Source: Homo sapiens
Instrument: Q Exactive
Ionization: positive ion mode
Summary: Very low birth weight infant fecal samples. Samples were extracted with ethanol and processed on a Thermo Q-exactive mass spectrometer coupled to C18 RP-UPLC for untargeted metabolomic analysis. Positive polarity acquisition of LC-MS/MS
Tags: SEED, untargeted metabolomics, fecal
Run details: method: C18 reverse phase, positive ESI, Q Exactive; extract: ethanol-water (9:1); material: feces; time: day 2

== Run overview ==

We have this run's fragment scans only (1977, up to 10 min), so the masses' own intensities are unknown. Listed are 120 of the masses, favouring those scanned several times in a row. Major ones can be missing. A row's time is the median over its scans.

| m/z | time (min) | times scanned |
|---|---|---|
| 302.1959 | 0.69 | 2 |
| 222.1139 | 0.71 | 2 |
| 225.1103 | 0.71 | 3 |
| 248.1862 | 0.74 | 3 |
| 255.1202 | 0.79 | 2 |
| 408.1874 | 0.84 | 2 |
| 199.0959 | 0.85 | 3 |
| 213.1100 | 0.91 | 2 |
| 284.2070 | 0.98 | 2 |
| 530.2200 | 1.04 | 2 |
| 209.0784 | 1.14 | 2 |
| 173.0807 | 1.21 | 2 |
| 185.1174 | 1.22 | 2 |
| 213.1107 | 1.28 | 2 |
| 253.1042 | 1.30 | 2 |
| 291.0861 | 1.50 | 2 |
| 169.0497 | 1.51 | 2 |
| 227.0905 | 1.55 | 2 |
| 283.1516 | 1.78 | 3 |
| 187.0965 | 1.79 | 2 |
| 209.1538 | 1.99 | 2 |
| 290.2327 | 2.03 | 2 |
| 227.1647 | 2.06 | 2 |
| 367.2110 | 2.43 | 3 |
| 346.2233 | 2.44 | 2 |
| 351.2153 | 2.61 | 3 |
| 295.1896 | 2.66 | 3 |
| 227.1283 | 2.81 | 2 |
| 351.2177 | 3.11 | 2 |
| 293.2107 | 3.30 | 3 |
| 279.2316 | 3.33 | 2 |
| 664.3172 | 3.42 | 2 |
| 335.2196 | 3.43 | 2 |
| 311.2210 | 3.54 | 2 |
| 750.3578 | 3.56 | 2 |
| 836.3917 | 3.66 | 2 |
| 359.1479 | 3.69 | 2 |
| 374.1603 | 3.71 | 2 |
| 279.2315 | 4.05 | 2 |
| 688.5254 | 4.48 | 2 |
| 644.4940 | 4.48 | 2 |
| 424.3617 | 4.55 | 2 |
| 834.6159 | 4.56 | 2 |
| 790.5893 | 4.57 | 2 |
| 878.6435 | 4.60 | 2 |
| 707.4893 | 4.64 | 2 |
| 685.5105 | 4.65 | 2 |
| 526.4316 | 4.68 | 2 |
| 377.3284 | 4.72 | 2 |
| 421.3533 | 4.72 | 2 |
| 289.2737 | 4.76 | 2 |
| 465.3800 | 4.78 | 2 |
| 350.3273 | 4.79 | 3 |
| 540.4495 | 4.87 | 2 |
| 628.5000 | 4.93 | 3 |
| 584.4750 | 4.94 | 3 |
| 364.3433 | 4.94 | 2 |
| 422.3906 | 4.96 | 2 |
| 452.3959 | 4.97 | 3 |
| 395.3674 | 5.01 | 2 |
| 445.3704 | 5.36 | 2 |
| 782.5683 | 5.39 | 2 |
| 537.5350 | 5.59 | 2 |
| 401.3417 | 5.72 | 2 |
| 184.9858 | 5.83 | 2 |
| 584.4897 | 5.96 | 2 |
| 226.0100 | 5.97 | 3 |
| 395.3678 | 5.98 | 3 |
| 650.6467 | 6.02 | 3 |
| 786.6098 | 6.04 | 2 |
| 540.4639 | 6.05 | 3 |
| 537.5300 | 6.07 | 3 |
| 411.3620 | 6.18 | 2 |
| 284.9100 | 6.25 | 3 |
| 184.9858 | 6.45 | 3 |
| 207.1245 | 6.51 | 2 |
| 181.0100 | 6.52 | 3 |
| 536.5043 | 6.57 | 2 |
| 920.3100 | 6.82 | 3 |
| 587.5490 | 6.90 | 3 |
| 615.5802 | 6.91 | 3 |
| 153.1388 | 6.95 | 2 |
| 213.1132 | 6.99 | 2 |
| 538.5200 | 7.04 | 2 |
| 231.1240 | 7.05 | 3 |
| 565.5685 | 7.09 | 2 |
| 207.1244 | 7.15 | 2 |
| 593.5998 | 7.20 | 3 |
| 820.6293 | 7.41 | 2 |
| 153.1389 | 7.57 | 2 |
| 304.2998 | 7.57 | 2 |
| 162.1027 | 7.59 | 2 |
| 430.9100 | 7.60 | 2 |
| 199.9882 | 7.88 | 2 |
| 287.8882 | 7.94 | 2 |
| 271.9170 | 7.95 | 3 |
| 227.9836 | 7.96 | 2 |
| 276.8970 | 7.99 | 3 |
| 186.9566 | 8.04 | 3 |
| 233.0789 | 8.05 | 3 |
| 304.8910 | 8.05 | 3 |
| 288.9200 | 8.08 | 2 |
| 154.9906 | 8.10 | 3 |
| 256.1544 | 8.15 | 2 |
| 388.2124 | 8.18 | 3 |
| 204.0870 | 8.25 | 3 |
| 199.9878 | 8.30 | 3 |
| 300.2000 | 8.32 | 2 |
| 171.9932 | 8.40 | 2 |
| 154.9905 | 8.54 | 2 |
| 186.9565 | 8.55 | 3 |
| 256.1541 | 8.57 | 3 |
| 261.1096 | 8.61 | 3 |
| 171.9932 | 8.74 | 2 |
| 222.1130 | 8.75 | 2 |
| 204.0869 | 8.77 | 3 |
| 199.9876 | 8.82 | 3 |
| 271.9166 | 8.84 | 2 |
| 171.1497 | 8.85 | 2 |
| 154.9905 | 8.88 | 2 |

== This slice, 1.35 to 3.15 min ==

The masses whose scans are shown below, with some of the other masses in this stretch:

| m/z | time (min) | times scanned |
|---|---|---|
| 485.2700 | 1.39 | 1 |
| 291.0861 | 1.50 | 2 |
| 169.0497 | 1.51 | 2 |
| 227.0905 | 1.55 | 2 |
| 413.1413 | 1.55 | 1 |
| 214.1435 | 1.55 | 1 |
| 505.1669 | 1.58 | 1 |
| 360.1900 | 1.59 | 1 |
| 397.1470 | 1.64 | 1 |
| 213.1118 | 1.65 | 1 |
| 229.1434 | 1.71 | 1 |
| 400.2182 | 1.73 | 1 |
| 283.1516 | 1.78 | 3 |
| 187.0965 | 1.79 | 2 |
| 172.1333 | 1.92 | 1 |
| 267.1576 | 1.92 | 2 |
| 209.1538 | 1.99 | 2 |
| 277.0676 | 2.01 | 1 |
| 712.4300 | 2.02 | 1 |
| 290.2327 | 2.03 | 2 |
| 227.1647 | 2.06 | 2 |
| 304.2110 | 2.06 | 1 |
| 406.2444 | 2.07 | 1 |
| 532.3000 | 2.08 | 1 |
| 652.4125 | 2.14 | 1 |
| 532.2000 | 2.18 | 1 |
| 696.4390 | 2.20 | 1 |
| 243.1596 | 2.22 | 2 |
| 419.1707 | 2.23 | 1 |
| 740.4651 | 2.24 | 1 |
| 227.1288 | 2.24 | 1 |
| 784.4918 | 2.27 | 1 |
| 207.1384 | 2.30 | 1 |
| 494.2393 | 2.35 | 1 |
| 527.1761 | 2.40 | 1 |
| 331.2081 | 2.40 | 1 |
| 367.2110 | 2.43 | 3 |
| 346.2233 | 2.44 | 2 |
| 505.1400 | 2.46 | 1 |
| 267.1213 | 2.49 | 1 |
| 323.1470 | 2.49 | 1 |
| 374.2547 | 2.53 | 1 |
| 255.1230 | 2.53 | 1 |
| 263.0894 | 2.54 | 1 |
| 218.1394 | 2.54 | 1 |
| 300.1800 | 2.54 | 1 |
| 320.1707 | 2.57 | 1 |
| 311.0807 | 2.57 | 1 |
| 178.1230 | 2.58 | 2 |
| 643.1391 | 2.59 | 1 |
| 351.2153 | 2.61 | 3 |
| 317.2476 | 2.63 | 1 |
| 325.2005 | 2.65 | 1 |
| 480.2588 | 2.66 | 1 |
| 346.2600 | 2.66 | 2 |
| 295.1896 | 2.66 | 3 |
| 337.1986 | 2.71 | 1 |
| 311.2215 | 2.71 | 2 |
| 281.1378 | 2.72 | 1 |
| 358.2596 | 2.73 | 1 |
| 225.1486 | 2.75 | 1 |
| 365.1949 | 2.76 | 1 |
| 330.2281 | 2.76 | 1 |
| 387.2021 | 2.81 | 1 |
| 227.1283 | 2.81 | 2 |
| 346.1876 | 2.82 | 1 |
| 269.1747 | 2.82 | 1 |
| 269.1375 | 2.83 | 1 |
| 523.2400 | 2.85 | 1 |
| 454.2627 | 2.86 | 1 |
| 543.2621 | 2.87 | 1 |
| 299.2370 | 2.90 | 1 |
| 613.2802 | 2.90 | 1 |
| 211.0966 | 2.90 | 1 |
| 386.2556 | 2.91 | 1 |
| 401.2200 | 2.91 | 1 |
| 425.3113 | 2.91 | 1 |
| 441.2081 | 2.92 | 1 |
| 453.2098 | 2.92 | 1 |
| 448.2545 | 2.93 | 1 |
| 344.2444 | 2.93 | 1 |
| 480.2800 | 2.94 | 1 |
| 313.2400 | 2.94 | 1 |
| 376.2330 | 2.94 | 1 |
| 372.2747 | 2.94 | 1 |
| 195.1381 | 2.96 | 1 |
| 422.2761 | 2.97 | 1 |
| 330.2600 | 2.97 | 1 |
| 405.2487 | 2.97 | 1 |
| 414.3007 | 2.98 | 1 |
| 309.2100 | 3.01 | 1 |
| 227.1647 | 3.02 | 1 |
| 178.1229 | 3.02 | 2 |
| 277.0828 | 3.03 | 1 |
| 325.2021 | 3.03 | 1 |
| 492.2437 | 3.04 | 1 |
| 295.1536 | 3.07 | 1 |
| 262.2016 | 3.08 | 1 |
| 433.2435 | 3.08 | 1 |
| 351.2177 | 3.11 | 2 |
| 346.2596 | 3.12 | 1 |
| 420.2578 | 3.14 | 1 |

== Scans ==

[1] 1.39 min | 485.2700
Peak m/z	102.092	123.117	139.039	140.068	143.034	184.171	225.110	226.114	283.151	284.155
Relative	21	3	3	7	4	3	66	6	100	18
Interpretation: No formula scored well. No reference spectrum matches.

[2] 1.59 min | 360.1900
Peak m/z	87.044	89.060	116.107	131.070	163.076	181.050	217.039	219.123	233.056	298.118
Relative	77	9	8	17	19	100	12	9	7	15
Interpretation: Small ions: 89.060 C4H9O2+, 87.044 C4H7O2+. No formula scored well. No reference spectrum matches.

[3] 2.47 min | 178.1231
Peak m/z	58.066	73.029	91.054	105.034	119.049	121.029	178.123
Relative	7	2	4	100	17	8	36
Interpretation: Composition C11H16NO+; not identified further.
Peaks: 58.066 C3H8N+; 91.054 C7H7+ (C4H9NO lost); 105.034 C7H5O+ (C4H11N lost); 119.049 C8H7O+ (C3H9N lost); 178.123 C11H16NO+ precursor

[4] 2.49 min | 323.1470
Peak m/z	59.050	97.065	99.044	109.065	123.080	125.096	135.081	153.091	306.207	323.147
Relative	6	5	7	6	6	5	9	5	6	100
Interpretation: Composition C15H24NaO6+; not identified further. Another ion of the same compound would help confirm this.
Peaks: 59.050 C3H7O+; 97.065 C6H9O+; 99.044 C5H7O2+; 109.065 C7H9O+; 123.080 C8H11O+; 125.096 C8H13O+; 135.081 C9H11O+; 153.091 C9H13O2+; 323.147 C15H24NaO6+ precursor

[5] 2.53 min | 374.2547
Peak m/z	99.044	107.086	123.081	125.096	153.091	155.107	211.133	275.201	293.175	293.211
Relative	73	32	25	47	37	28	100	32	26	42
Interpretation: C19H36NO6+; most likely C19H32O6 as [M+NH4]+. No structure assigned.
Peaks: 99.044 C5H7O2+; 107.086 C8H11+; 123.081 C8H11O+; 125.096 C8H13O+; 153.091 C9H13O2+; 155.107 C9H15O2+; 211.133 C12H19O3+; 275.201 C18H27O2+; 293.175 C17H25O4+; 293.211 C18H29O3+

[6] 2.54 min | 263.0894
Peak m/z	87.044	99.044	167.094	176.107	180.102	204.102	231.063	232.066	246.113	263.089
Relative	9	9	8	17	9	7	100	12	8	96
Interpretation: C12H16NaO5+; most likely C12H16O5 as [M+Na]+. No structure assigned.
Peaks: 87.044 C4H7O2+; 99.044 C5H7O2+; 231.063 C11H12NaO4+ (CH4O lost); 263.089 C12H16NaO5+ precursor

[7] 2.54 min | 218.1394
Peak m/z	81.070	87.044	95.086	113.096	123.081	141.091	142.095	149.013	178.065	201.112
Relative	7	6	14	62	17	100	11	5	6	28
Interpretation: C10H20NO4+; most likely C10H16O4 as [M+NH4]+. No structure assigned.
Peaks: 81.070 C6H9+; 87.044 C4H7O2+; 95.086 C7H11+; 113.096 C7H13O+; 123.081 C8H11O+; 141.091 C8H13O2+ (C2H7NO2 lost); 201.112 C10H17O4+ (NH3 lost)

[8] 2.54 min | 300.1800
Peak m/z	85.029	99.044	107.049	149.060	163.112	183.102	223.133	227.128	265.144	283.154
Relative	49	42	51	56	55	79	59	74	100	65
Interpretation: Level 3: CAR 8:2;O | C15H25NO5 | [M+H]+.
Peaks: 85.029 C4H5O2+; 99.044 C5H7O2+; 107.049 C7H7O+; 149.060 C9H9O2+; 163.112 C11H15O+; 183.102 C10H15O3+; 223.133 C13H19O3+ (C2H7NO2 lost); 227.128 C12H19O4+ (C3H7NO lost); 265.144 C15H21O4+ (H2O + NH3 lost); 283.154 C15H23O5+ (NH3 lost)

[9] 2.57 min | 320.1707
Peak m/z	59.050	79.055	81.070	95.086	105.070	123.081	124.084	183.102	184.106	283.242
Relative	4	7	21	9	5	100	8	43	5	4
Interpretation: C14H26NO7+; most likely C14H22O7 as [M+NH4]+. No structure assigned.
Peaks: 79.055 C6H7+; 81.070 C6H9+; 95.086 C7H11+; 105.070 C8H9+; 123.081 C8H11O+; 183.102 C10H15O3+
Chance of each structure for C14H22O7 [M+NH4]+: (3,4-diacetyloxy-5,6-dimethyloxan-2-yl)methyl acetate, CC(=O)OCC1OC(C)C(C)C(OC(C)=O)C1OC(C)=O, p=0.10; CC(=O)OCC1OC(C)C(OC(C)=O)C(OC(C)=O)C1C, p=0.03; not listed, p=0.87

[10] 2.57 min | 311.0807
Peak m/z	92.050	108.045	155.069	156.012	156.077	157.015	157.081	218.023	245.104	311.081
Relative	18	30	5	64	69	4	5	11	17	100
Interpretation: Putatively Sulfadimethoxine (C12H14N4O4S, [M+H]+): COc1cc(NS(=O)(=O)c2ccc(N)cc2)nc(OC)n1 Ambiguous: Sulfadoxine (COc1ncnc(NS(=O)(=O)c2ccc(N)cc2)c1OC) fits too. Class: Benzenoids > Benzene and substituted derivatives.
Peaks: 92.050 C6H6N+; 108.045 C6H6NO+; 156.012 C6H6NO2S+; 156.077 C6H10N3O2+; 218.023 C6H8N3O4S+ (C6H7N lost); 245.104 C12H13N4O2+ (H2O2S lost); 311.081 C12H15N4O4S+ precursor

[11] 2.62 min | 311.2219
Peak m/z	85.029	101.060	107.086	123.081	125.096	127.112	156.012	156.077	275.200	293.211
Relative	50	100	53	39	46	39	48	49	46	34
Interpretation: Composition C18H31O4+; not identified further.
Peaks: 85.029 C4H5O2+; 101.060 C5H9O2+; 107.086 C8H11+; 123.081 C8H11O+; 125.096 C8H13O+; 127.112 C8H15O+; 275.200 C18H27O2+ (2 H2O lost); 293.211 C18H29O3+ (H2O lost)

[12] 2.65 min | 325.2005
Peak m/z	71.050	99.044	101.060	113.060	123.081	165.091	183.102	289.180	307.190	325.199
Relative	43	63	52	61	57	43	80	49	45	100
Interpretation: C18H29O5+; most likely C18H28O5 as [M+H]+. No structure assigned.
Peaks: 71.050 C4H7O+; 99.044 C5H7O2+; 101.060 C5H9O2+; 113.060 C6H9O2+; 123.081 C8H11O+; 165.091 C10H13O2+; 183.102 C10H15O3+; 289.180 C18H25O3+ (2 H2O lost); 307.190 C18H27O4+ (H2O lost); 325.199 C18H29O5+ precursor

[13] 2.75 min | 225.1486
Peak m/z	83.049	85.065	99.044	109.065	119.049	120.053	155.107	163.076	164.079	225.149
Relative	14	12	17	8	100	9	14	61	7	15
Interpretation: Composition C13H21O3+; not identified further.
Peaks: 83.049 C5H7O+; 85.065 C5H9O+; 99.044 C5H7O2+; 109.065 C7H9O+; 119.049 C8H7O+; 155.107 C9H15O2+ (C4H6O lost); 163.076 C10H11O2+; 225.149 C13H21O3+ precursor

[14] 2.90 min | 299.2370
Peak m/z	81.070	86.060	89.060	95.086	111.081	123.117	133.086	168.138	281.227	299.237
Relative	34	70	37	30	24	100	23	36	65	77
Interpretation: Composition C21H31O+; not identified further.
Peaks: 81.070 C6H9+; 95.086 C7H11+; 111.081 C7H11O+; 123.117 C9H15+; 281.227 C21H29+ (H2O lost); 299.237 C21H31O+ precursor

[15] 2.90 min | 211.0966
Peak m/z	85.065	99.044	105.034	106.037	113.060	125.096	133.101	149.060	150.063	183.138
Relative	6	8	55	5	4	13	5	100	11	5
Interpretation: Tentatively 2-(2-Hydroxyethoxy)ethyl benzoate, O=C(OCCOCCO)c1ccccc1 or a related isomer (C11H14O4, [M+H]+). Class: Benzene and substituted derivatives.
Peaks: 85.065 C5H9O+; 99.044 C5H7O2+; 105.034 C7H5O+; 125.096 C8H13O+ (C3H2O3 lost); 133.101 C10H13+ (CH2O4 lost); 149.060 C9H9O2+ (C2H6O2 lost)
Chance of each structure for C11H14O4 [M+H]+: 2-(2-Hydroxyethoxy)ethyl benzoate, O=C(OCCOCCO)c1ccccc1, p=0.43; not listed, p=0.57

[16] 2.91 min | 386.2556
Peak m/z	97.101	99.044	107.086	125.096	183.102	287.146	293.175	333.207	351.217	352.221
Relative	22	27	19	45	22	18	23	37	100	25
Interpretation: Best ion formula, uncertain: C20H36NO6+.
Peaks: 97.101 C7H13+; 99.044 C5H7O2+; 107.086 C8H11+; 125.096 C8H13O+; 183.102 C10H15O3+; 293.175 C17H25O4+; 333.207 C20H29O4+ (2 H2O + NH3 lost); 351.217 C20H31O5+ (H2O + NH3 lost)

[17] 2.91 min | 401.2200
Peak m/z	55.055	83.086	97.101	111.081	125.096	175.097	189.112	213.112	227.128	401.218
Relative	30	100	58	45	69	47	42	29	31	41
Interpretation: Best ion formula, uncertain: C20H33O8+.
Peaks: 55.055 C4H7+; 83.086 C6H11+; 97.101 C7H13+; 111.081 C7H11O+; 125.096 C8H13O+; 175.097 C8H15O4+; 189.112 C9H17O4+; 213.112 C11H17O4+; 227.128 C12H19O4+; 401.218 C20H33O8+ precursor

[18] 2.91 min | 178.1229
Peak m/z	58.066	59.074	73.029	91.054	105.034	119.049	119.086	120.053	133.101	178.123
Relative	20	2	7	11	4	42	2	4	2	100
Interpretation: Composition C11H16NO+; not identified further.
Peaks: 58.066 C3H8N+; 91.054 C7H7+ (C4H9NO lost); 105.034 C7H5O+ (C4H11N lost); 119.049 C8H7O+ (C3H9N lost); 133.101 C10H13+ (CH3NO lost); 178.123 C11H16NO+ precursor
Chance of each structure for C11H16NO [M]+: (2-formylphenyl)methyl-trimethylazanium, C[N+](C)(C)Cc1ccccc1C=O, p=0.16; trimethyl(phenacyl)azanium, C[N+](C)(C)CC(=O)c1ccccc1, p=0.09; (3-formylphenyl)methyl-trimethylazanium, C[N+](C)(C)Cc1cccc(C=O)c1, p=0.06; not listed, p=0.69

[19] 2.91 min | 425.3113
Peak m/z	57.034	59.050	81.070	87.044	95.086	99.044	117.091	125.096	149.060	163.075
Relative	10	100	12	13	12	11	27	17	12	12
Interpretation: Likely PPG (7), CC(O)COC(C)COC(C)COC(C)COC(C)COC(C)COC(C)CO (C21H44O8, [M+H]+). Class: Organooxygen compounds.
Peaks: 57.034 C3H5O+; 59.050 C3H7O+; 81.070 C6H9+; 87.044 C4H7O2+; 95.086 C7H11+; 99.044 C5H7O2+; 117.091 C6H13O2+; 125.096 C8H13O+; 149.060 C9H9O2+; 163.075 C10H11O2+
Chance of each structure for C21H44O8 [M+H]+: PPG (7), CC(O)COC(C)COC(C)COC(C)COC(C)COC(C)COC(C)CO, p=0.76; not listed, p=0.24

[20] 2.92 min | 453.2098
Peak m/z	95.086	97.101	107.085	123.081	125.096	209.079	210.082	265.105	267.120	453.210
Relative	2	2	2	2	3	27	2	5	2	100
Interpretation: C21H34NaO9+; most likely C21H34O9 as [M+Na]+. No structure assigned.
Peaks: 95.086 C7H11+; 97.101 C7H13+; 107.085 C8H11+; 123.081 C8H11O+; 125.096 C8H13O+; 209.079 C9H14NaO4+; 265.105 C12H18NaO5+; 267.120 C12H20NaO5+; 453.210 C21H34NaO9+ precursor

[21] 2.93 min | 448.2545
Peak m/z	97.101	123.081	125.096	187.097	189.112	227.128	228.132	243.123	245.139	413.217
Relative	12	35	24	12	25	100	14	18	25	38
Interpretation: Elutes with scan 20, and the two masses fit one molecule, C21H34O9, as [M+Na]+ there and [M+NH4]+ here. So this ion is probably C21H38NO9+.
Peaks: 97.101 C7H13+; 123.081 C8H11O+; 125.096 C8H13O+; 187.097 C9H15O4+; 189.112 C9H17O4+; 227.128 C12H19O4+; 243.123 C12H19O5+; 245.139 C12H21O5+; 413.217 C21H33O8+ (H2O + NH3 lost)

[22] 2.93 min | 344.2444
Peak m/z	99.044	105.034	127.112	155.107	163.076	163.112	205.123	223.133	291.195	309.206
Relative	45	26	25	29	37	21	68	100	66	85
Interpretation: C18H34NO5+; most likely C18H30O5 as [M+NH4]+. No structure assigned.
Peaks: 99.044 C5H7O2+; 105.034 C7H5O+; 127.112 C8H15O+; 155.107 C9H15O2+; 163.076 C10H11O2+; 163.112 C11H15O+; 291.195 C18H27O3+ (2 H2O + NH3 lost); 309.206 C18H29O4+ (H2O + NH3 lost)

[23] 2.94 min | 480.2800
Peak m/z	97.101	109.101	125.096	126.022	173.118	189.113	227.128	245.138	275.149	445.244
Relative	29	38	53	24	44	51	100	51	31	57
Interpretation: Best ion formula, uncertain: C22H42NO10+.
Peaks: 97.101 C7H13+; 109.101 C8H13+; 125.096 C8H13O+; 173.118 C9H17O3+; 189.113 C9H17O4+; 227.128 C12H19O4+; 245.138 C12H21O5+; 275.149 C13H23O6+; 445.244 C22H37O9+ (H2O + NH3 lost)

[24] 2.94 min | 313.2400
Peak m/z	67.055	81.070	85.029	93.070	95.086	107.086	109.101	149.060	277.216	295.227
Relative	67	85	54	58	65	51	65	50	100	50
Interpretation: Best ion formula, uncertain: C18H33O4+. A better scan would help confirm this.
Peaks: 67.055 C5H7+; 81.070 C6H9+; 85.029 C4H5O2+; 93.070 C7H9+; 95.086 C7H11+; 107.086 C8H11+; 109.101 C8H13+; 149.060 C9H9O2+; 277.216 C18H29O2+ (2 H2O lost); 295.227 C18H31O3+ (H2O lost)

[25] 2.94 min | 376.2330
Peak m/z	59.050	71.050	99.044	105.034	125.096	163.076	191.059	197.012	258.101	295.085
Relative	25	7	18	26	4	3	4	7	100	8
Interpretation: Composition C18H34NO7+; not identified further. A better scan would help confirm this. Some main peaks are unassigned, so the spectrum may be mixed.

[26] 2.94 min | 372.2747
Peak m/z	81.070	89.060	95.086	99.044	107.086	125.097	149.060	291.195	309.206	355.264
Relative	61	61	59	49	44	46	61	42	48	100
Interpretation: C20H38NO5+; most likely C20H34O5 as [M+NH4]+. No structure assigned.
Peaks: 81.070 C6H9+; 95.086 C7H11+; 99.044 C5H7O2+; 107.086 C8H11+; 125.097 C8H13O+; 149.060 C9H9O2+; 291.195 C18H27O3+; 309.206 C18H29O4+

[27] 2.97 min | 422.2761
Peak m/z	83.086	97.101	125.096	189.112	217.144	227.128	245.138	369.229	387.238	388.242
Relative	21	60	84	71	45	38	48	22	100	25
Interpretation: Best ion formula, uncertain: C20H40NO8+.
Peaks: 83.086 C6H11+; 97.101 C7H13+; 125.096 C8H13O+; 189.112 C9H17O4+; 217.144 C11H21O4+; 227.128 C12H19O4+; 245.138 C12H21O5+; 369.229 C20H33O6+ (2 H2O + NH3 lost); 387.238 C20H35O7+ (H2O + NH3 lost)

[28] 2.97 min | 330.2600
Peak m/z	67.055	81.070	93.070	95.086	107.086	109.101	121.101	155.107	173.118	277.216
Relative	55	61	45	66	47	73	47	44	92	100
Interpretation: Small ions: 121.101 C9H13+, 109.101 C8H13+, 107.086 C8H11+, 95.086 C7H11+, 93.070 C7H9+, 81.070 C6H9+, 67.055 C5H7+. No formula scored well. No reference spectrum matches.

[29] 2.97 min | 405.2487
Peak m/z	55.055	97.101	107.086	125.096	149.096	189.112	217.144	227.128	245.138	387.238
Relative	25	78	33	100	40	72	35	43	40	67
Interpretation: Best ion formula, uncertain: C20H37O8+.
Peaks: 55.055 C4H7+; 97.101 C7H13+; 107.086 C8H11+; 125.096 C8H13O+; 149.096 C10H13O+; 189.112 C9H17O4+; 217.144 C11H21O4+; 227.128 C12H19O4+; 245.138 C12H21O5+; 387.238 C20H35O7+ (H2O lost)

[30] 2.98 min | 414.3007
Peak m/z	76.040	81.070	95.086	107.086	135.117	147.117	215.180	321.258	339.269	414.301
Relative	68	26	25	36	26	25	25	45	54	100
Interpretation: Composition C26H40NO3+; not identified further.
Peaks: 76.040 C2H6NO2+; 81.070 C6H9+; 95.086 C7H11+; 107.086 C8H11+; 135.117 C10H15+; 147.117 C11H15+; 215.180 C16H23+; 321.258 C24H33+ (C2H7NO3 lost); 339.269 C24H35O+ (C2H5NO2 lost); 414.301 C26H40NO3+ precursor

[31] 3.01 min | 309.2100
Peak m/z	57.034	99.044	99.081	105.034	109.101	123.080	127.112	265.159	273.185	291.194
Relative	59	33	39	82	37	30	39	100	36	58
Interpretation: Small ions: 109.101 C8H13+, 57.034 C3H5O+. No formula scored well. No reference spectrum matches.

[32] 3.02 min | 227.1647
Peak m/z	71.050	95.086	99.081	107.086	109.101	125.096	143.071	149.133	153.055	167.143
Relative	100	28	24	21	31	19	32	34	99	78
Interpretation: C13H23O3+; most likely C13H22O3 as [M+H]+. No structure assigned.
Peaks: 71.050 C4H7O+; 95.086 C7H11+; 99.081 C6H11O+; 107.086 C8H11+; 109.101 C8H13+; 125.096 C8H13O+; 143.071 C7H11O3+ (C6H12 lost); 149.133 C11H17+ (C2H6O3 lost); 167.143 C11H19O+ (C2H4O2 lost)

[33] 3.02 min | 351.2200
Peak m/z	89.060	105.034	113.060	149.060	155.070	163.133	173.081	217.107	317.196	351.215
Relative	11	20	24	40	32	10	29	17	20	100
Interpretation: Small ions: 163.133 C8H19O3+, 89.060 C4H9O2+. Possible markers: 89.060 (polyethylene glycol unit). Candidate ion formulas, none certain: C17H35O5S+, score 0.13. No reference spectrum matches.

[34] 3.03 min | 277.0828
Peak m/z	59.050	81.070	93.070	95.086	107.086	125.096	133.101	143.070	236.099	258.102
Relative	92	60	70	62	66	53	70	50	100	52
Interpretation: Small ions: 133.101 C10H13+, 107.086 C8H11+, 95.086 C7H11+, 93.070 C7H9+, 81.070 C6H9+, 59.050 C3H7O+. No formula scored well. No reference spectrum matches.

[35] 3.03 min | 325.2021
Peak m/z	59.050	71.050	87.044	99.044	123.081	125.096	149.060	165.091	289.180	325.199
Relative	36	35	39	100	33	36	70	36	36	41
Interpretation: C18H29O5+; most likely C18H28O5 as [M+H]+. No structure assigned. Class: Benzene and substituted derivatives.
Peaks: 59.050 C3H7O+; 71.050 C4H7O+; 87.044 C4H7O2+; 99.044 C5H7O2+; 123.081 C8H11O+; 125.096 C8H13O+; 149.060 C9H9O2+; 165.091 C10H13O2+; 289.180 C18H25O3+ (2 H2O lost); 325.199 C18H29O5+ precursor
Chance of each structure for C18H28O5 [M+H]+: 2-[2-[2-(2-methylbutoxy)ethoxy]ethoxy]ethyl benzoate, CCC(C)COCCOCCOCCOC(=O)c1ccccc1, p=0.10; 2-[2-(2-pentoxyethoxy)ethoxy]ethyl benzoate, CCCCCOCCOCCOCCOC(=O)c1ccccc1, p=0.04; not listed, p=0.86

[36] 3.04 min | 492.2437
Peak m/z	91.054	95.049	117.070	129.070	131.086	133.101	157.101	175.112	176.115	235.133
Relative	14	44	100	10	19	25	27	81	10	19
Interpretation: C22H38NO11+; most likely C22H34O11 as [M+NH4]+. No structure assigned.
Peaks: 91.054 C7H7+; 95.049 C6H7O+; 117.070 C9H9+; 129.070 C10H9+; 131.086 C10H11+; 133.101 C10H13+; 157.101 C12H13+; 175.112 C12H15O+; 235.133 C14H19O3+

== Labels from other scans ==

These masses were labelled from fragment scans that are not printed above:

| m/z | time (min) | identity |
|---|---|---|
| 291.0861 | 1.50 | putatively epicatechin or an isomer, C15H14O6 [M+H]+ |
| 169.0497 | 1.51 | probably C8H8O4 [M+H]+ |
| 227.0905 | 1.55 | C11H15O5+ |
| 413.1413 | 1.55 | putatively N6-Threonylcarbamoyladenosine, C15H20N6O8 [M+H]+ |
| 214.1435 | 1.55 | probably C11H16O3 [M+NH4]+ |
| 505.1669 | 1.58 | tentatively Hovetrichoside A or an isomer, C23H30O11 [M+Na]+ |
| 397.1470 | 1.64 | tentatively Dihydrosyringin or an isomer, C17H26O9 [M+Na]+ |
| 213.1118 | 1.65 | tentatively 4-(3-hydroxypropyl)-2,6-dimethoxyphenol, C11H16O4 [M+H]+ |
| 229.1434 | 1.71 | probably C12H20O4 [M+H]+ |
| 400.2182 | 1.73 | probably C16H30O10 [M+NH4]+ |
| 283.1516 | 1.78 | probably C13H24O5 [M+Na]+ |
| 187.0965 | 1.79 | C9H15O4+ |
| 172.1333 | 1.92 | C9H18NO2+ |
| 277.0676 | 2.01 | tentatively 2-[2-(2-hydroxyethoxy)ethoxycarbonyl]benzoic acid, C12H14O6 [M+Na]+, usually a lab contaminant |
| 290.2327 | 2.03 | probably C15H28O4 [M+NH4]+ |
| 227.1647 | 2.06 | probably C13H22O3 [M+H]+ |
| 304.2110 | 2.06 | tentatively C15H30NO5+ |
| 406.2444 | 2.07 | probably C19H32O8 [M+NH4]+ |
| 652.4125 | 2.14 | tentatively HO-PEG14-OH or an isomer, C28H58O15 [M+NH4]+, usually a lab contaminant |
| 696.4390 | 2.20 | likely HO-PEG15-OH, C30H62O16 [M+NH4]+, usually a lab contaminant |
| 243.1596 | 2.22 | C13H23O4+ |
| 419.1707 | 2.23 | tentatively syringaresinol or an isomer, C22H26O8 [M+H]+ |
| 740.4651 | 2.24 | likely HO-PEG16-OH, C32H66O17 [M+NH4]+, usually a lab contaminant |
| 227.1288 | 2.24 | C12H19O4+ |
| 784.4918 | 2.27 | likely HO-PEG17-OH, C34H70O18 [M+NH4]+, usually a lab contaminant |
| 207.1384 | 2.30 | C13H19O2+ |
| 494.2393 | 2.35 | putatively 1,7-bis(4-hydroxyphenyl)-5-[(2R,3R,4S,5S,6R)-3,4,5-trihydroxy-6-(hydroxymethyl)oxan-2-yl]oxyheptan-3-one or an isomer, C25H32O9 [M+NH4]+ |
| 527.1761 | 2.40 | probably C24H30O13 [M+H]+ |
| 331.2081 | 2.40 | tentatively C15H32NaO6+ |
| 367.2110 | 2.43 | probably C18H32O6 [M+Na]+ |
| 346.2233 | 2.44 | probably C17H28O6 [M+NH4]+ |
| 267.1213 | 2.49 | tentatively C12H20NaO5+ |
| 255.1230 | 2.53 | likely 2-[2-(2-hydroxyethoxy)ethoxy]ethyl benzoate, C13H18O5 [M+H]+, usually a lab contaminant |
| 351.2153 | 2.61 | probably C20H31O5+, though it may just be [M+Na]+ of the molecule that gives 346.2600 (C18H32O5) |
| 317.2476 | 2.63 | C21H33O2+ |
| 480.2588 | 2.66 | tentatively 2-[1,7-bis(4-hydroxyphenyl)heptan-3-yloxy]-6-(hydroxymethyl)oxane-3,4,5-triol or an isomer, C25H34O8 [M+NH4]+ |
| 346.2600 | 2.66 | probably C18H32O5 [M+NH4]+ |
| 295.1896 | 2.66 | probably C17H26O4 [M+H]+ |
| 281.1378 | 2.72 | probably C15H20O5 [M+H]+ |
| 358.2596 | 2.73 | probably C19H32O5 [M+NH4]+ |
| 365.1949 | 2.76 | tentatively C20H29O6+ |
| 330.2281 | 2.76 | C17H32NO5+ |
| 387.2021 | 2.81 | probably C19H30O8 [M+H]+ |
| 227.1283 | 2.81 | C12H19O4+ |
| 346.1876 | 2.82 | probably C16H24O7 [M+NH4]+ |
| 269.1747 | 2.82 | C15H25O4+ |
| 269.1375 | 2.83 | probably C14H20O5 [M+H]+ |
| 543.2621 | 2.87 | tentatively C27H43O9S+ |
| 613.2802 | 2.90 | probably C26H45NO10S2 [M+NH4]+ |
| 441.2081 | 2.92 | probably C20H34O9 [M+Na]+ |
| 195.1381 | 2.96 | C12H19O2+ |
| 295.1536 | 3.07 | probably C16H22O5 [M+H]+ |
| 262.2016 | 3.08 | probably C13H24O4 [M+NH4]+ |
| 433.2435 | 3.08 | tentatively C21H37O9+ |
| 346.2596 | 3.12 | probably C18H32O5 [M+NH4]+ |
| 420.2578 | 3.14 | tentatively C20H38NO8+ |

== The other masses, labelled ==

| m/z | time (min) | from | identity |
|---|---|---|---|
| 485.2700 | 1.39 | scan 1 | no label |
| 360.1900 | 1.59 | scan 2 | no label |
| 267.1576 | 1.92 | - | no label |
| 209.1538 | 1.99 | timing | probably [M+H-H2O]+ of the molecule that gives 227.1647 (C13H22O3) |
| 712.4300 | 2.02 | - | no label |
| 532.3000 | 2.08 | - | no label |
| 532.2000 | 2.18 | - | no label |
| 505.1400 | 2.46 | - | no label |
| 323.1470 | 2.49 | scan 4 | probably C15H24NaO6+ |
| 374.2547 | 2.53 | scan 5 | probably C19H32O6 [M+NH4]+ |
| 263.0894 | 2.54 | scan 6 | probably C12H16O5 [M+Na]+ |
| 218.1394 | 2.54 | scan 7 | probably C10H16O4 [M+NH4]+ |
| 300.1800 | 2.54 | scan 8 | CAR 8:2;O, C15H25NO5 [M+H]+ |
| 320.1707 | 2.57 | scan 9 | probably C14H22O7 [M+NH4]+ |
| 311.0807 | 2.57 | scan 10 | putatively Sulfadimethoxine or an isomer, C12H14N4O4S [M+H]+, often an added standard |
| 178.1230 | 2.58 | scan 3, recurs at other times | C11H16NO+ (perhaps background, or a peak's tail) |
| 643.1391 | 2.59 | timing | probably [2M+Na]+ of the molecule that gives 311.0807 (putatively Sulfadimethoxine or an isomer), often an added standard |
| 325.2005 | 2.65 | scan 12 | probably C18H28O5 [M+H]+ |
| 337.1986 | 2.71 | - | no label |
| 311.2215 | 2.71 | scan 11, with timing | probably [M+H-H2O]+ of the molecule that gives 346.2600 (C18H32O5) |
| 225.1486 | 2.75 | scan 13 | C13H21O3+ |
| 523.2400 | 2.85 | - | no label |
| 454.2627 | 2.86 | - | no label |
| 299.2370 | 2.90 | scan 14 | C21H31O+ |
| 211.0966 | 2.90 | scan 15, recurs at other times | tentatively 2-(2-Hydroxyethoxy)ethyl benzoate or an isomer, C11H14O4 [M+H]+, usually a lab contaminant (perhaps background, or a peak's tail) |
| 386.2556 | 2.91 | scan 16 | tentatively C20H36NO6+ |
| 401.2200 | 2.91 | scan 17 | tentatively C20H33O8+ |
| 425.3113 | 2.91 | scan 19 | likely PPG (7), C21H44O8 [M+H]+, usually a lab contaminant |
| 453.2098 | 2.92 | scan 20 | probably C21H34O9 [M+Na]+ |
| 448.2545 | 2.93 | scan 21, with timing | probably [M+NH4]+ of the molecule that gives 453.2098 (C21H34O9) |
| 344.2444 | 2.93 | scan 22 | probably C18H30O5 [M+NH4]+ |
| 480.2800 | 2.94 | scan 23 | tentatively C22H42NO10+ |
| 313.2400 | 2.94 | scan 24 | tentatively C18H33O4+ |
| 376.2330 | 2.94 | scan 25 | probably C18H34NO7+ (the spectrum may be mixed) |
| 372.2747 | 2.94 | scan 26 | probably C20H34O5 [M+NH4]+ |
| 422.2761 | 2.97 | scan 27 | tentatively C20H40NO8+ |
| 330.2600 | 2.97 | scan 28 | no label |
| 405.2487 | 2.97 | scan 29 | tentatively C20H37O8+ |
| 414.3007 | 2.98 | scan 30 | C26H40NO3+ |
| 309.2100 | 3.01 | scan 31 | no label |
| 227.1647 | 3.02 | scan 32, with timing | probably [M+H-H2O]+ of the molecule that gives 262.2016 (C13H24O4) |
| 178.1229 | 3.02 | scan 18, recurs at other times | C11H16NO+ (perhaps background, or a peak's tail) |
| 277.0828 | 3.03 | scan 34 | no label |
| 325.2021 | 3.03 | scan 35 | probably C18H28O5 [M+H]+ |
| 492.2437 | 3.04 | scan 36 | probably C22H34O11 [M+NH4]+ |
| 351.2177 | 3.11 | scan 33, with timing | probably [M+Na]+ of the molecule that gives 346.2596 (C18H32O5) |

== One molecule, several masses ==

- At 2.06 min, 2 masses probably come from one molecule, C13H22O3: 227.1647 [M+H]+ and 209.1538 [M+H-H2O]+.
- At 2.57 min, 2 masses probably come from one molecule, putatively Sulfadimethoxine or an isomer (C12H14N4O4S), often an added standard: 311.0807 [M+H]+ and 643.1391 [2M+Na]+.
- At 2.66 min, 2 masses probably come from one molecule, C18H32O5: 346.2600 [M+NH4]+ and 311.2215 [M+H-H2O]+.
- At 2.92 min, 2 masses probably come from one molecule, C21H34O9: 453.2098 [M+Na]+ and 448.2545 [M+NH4]+.
- At 3.08 min, 2 masses probably come from one molecule, C13H24O4: 262.2016 [M+NH4]+ and 227.1647 [M+H-H2O]+.
- At 3.12 min, 2 masses probably come from one molecule, C18H32O5: 346.2596 [M+NH4]+ and 351.2177 [M+Na]+.